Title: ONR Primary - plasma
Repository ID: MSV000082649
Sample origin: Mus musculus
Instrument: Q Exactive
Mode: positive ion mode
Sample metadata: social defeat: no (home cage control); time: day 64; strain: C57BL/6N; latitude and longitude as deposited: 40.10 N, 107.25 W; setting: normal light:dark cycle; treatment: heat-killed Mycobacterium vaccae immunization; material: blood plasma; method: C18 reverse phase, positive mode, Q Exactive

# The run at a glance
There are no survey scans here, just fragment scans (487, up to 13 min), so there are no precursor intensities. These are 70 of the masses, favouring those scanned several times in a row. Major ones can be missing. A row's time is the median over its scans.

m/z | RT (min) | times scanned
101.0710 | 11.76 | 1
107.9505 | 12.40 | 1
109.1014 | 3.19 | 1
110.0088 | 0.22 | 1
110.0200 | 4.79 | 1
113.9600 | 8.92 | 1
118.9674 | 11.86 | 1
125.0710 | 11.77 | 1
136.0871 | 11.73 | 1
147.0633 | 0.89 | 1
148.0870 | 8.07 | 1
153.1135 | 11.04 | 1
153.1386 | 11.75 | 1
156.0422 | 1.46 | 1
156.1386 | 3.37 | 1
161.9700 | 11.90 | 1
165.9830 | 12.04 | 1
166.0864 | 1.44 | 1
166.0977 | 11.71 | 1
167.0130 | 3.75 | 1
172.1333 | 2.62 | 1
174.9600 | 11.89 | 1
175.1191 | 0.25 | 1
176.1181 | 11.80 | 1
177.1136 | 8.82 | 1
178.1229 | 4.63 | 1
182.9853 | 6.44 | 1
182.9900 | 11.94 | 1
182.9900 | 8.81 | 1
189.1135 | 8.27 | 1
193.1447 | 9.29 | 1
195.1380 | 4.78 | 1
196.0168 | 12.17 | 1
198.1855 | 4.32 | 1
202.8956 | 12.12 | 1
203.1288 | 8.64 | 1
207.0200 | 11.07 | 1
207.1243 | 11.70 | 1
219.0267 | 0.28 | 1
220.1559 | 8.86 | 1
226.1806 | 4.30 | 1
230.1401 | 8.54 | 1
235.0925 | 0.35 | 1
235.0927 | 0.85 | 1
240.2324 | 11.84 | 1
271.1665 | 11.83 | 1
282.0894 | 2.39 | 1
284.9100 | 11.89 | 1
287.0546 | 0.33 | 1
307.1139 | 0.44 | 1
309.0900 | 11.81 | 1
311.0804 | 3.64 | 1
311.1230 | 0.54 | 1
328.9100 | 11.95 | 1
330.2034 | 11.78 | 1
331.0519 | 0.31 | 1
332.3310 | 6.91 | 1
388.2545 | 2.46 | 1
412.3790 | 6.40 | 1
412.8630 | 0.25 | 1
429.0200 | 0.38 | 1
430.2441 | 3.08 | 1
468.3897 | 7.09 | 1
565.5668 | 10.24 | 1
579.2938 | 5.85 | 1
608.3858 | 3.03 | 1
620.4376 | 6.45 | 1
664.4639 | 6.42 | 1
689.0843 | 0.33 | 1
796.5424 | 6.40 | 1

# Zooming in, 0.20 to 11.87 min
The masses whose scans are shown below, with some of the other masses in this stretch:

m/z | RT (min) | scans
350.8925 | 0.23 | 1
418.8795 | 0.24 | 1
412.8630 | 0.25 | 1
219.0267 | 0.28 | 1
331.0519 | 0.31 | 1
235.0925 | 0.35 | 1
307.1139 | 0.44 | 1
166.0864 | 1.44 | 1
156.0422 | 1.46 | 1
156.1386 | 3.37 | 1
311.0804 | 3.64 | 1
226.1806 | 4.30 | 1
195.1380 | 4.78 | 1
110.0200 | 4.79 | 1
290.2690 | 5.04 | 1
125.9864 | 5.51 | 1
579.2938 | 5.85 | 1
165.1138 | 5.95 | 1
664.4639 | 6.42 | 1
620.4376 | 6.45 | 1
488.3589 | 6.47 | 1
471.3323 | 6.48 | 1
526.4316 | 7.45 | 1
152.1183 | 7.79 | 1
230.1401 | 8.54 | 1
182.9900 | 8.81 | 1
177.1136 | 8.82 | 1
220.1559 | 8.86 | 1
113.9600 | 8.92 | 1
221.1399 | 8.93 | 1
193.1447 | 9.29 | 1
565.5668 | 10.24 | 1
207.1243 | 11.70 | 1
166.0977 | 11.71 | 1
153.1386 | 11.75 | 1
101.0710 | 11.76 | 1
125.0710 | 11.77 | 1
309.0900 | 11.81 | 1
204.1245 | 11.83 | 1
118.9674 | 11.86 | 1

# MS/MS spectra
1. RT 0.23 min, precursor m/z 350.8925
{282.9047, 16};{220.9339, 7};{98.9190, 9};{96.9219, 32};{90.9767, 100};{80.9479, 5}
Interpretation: Likely inorganic or metal-containing ion.

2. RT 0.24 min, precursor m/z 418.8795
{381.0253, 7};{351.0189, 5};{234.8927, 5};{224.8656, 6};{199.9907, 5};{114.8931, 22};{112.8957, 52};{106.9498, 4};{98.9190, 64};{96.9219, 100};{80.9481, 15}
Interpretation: Likely inorganic or metal-containing ion.

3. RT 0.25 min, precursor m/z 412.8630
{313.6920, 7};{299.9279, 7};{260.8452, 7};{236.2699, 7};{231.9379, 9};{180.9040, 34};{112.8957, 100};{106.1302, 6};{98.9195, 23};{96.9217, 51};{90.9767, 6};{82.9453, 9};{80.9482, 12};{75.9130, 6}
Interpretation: Likely inorganic or metal-containing ion.

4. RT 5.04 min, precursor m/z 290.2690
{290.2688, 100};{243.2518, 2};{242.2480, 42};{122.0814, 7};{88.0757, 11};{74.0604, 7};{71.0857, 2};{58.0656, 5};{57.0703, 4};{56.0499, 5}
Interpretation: Likely formula C16H35NO3 ([M+H]+, ion C16H36NO3+). Likely class: Organonitrogen compounds.
Peak assignments:
m/z 56.0499 C3H6N+
m/z 57.0703 C4H9+
m/z 58.0656 C3H8N+
m/z 71.0857 C5H11+
m/z 74.0604 C3H8NO+
m/z 88.0757 C4H10NO+
m/z 122.0814 C4H12NO3+
m/z 242.2480 C15H32NO+ (loss of CH4O2)
m/z 290.2688 precursor
Structure candidates for C16H35NO3 [M+H]+, most likely first:
N,N-bis(2-hydroxyethyl)dodecan-1-amine oxide, CCCCCCCCCCCC[N+]([O-])(CCO)CCO (0.49)
none of these (0.51)

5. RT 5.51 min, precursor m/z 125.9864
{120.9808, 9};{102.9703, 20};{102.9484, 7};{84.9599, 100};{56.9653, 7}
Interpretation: Likely inorganic or metal-containing ion.

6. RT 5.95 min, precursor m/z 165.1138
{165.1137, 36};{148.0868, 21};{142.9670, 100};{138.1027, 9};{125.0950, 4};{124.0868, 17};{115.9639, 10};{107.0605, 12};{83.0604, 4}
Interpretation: Best ion formula, uncertain: C8H13N4+. Much of the strong signal is not assigned to this ion.

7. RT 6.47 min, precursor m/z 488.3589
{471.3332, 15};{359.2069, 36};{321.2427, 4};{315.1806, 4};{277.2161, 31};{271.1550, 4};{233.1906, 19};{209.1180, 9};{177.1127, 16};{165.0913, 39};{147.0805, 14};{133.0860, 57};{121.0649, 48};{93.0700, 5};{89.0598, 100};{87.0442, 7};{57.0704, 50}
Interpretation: Likely CC(C)(C)CC(C)(C)c1ccc(OCCOCCOCCOCCOCCOCCO)cc1 (C26H46O7, [M+NH4]+). Likely class: Benzene and substituted derivatives.
Peak assignments:
m/z 57.0704 C4H9+ (piece *C(C)(C)C)
m/z 87.0442 C4H7O2+
m/z 93.0700 C7H9+
m/z 121.0649 C8H9O+
m/z 147.0805 C10H11O+
m/z 165.0913 C10H13O2+
m/z 209.1180 C12H17O3+
m/z 233.1906 C16H25O+ (piece *CCOc1ccc(C(C)(C)CC(C)(C)C)cc1)
m/z 271.1550 C14H23O5+
m/z 315.1806 C16H27O6+
m/z 359.2069 C18H31O7+ (piece *c1ccc(OCCOCCOCCOCCOCCOCCO)cc1)
m/z 471.3332 C26H47O7+ (loss of NH3)
Structure candidates for C26H46O7 [M+NH4]+, most likely first:
CC(C)(C)CC(C)(C)c1ccc(OCCOCCOCCOCCOCCOCCO)cc1 (0.78)
none of these (0.22)

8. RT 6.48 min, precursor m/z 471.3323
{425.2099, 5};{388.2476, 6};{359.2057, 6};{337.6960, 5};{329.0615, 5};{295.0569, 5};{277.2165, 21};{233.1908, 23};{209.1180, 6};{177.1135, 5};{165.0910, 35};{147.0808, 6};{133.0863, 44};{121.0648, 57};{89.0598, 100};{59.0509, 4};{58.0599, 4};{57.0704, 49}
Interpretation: Appears at about the same time as scan 7, and the two masses fit one molecule, C26H46O7, as [M+NH4]+ there and [M+H]+ here. Likely CC(C)(C)CC(C)(C)c1ccc(OCCOCCOCCOCCOCCOCCO)cc1 (C26H46O7, [M+H]+). Likely class: Benzene and substituted derivatives.
Peak assignments:
m/z 57.0704 C4H9+ (piece *C(C)(C)C)
m/z 121.0648 C8H9O+
m/z 147.0808 C10H11O+
m/z 165.0910 C10H13O2+
m/z 209.1180 C12H17O3+
m/z 233.1908 C16H25O+ (piece *CCOc1ccc(C(C)(C)CC(C)(C)C)cc1)
m/z 277.2165 C18H29O2+ (piece *CCOCCOc1ccc(C(C)(C)CC(C)(C)C)cc1)
m/z 359.2057 C18H31O7+ (piece *c1ccc(OCCOCCOCCOCCOCCOCCO)cc1)
Structure candidates for C26H46O7 [M+H]+, most likely first:
CC(C)(C)CC(C)(C)c1ccc(OCCOCCOCCOCCOCCOCCO)cc1 (0.77)
none of these (0.23)

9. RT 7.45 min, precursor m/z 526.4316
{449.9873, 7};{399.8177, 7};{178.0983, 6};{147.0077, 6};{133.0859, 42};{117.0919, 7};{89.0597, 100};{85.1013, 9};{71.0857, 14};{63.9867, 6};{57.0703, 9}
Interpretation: [M+NH4]+ of C27H56O8; a weak lead is CCCCCCCCCCCCCOCCOCCOCCOCCOCCOCCOCCO or something close to it. Likely class: Organooxygen compounds.
Peak assignments:
m/z 57.0703 C4H9+
m/z 71.0857 C5H11+
m/z 85.1013 C6H13+
m/z 117.0919 C6H13O2+

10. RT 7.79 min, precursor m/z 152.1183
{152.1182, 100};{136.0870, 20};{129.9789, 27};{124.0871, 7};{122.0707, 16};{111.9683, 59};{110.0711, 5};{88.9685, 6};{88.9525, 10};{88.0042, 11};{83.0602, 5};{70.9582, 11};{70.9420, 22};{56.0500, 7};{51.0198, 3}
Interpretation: Best ion formula, uncertain: C8H14N3+. The call may need more than this one scan.

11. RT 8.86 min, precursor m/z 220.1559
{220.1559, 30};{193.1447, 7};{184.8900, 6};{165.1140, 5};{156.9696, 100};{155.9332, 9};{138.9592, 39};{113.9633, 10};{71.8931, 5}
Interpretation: Best ion formula, uncertain: C11H18N5+. Another ion of the same compound would help confirm this. Much of the strong signal is not assigned to this ion.

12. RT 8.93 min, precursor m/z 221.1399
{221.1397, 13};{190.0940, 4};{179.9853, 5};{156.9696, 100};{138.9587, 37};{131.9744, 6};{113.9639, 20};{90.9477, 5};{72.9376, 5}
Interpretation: Likely inorganic or metal-containing ion.

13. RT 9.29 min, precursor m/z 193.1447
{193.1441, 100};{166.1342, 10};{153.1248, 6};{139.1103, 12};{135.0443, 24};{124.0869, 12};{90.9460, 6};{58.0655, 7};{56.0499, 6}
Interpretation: Best ion formula, uncertain: C10H17N4+. Another ion of the same compound would help confirm this.
Peak assignments:
m/z 56.0499 C3H6N+
m/z 58.0655 C3H8N+
m/z 124.0869 C6H10N3+ (loss of C4H7N)
m/z 166.1342 C9H16N3+ (loss of HCN)
m/z 193.1441 precursor

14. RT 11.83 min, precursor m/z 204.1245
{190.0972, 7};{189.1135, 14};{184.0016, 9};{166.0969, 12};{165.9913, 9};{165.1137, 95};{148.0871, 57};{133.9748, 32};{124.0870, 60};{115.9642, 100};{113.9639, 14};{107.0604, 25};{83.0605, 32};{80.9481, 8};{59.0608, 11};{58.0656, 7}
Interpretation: Best ion formula, uncertain: C10H14N5+. The call may need more than this one scan.
Peak assignments:
m/z 58.0656 C3H8N+
m/z 59.0608 C2H7N2+
m/z 83.0605 C4H7N2+
m/z 107.0604 C6H7N2+ (loss of C4H7N3)
m/z 124.0870 C6H10N3+ (loss of C4H4N2)
m/z 148.0871 C8H10N3+ (loss of C2H4N2)
m/z 165.1137 C8H13N4+ (loss of C2HN)

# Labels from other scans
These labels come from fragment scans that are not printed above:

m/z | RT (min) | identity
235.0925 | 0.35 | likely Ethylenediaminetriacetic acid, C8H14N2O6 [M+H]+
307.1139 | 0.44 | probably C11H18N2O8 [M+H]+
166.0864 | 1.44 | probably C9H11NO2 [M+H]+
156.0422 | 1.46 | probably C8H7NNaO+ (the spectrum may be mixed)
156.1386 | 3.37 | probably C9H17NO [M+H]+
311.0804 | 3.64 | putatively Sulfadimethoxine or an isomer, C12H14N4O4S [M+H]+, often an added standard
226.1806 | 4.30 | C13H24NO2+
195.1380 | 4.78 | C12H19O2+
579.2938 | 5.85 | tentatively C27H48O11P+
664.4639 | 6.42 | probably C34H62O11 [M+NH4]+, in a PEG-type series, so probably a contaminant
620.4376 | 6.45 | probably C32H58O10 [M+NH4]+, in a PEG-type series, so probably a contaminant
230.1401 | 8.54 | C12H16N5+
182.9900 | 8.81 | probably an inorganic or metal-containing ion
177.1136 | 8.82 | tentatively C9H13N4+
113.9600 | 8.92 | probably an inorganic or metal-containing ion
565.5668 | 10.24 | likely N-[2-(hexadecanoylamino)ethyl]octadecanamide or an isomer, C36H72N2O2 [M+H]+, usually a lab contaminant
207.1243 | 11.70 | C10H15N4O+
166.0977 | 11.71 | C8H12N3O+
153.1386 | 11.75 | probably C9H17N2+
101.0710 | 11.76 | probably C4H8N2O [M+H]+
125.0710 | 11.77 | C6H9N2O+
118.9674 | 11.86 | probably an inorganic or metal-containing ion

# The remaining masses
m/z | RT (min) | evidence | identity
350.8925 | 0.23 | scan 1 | probably an inorganic or metal-containing ion
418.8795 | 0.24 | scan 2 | probably an inorganic or metal-containing ion
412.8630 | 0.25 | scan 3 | probably an inorganic or metal-containing ion
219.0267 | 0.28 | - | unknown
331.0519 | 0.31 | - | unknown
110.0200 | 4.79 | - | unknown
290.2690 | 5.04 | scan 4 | probably C16H35NO3 [M+H]+
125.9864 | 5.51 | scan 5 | probably an inorganic or metal-containing ion
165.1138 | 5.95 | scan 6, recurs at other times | tentatively C8H13N4+ (the spectrum may be mixed) (perhaps background, or a peak's tail)
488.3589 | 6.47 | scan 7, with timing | probably [M+NH4]+ of the molecule that gives 471.3323 (C26H46O7), usually a lab contaminant
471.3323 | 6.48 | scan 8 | likely CC(C)(C)CC(C)(C)c1ccc(OCCOCCOCCOCCOCCOCCO)cc1, C26H46O7 [M+H]+, usually a lab contaminant
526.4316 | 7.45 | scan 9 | tentatively CCCCCCCCCCCCCOCCOCCOCCOCCOCCOCCOCCO or an isomer, C27H56O8 [M+NH4]+, usually a lab contaminant
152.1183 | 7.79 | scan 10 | tentatively C8H14N3+
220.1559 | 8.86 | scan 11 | tentatively C11H18N5+ (the spectrum may be mixed)
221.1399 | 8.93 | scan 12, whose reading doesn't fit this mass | unknown
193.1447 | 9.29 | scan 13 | tentatively C10H17N4+
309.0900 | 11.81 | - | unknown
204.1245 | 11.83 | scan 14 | tentatively C10H14N5+

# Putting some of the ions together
- At 6.48 min, 2 masses probably come from one molecule, likely CC(C)(C)CC(C)(C)c1ccc(OCCOCCOCCOCCOCCOCCO)cc1 (C26H46O7), usually a lab contaminant: 471.3323 [M+H]+ and 488.3589 [M+NH4]+.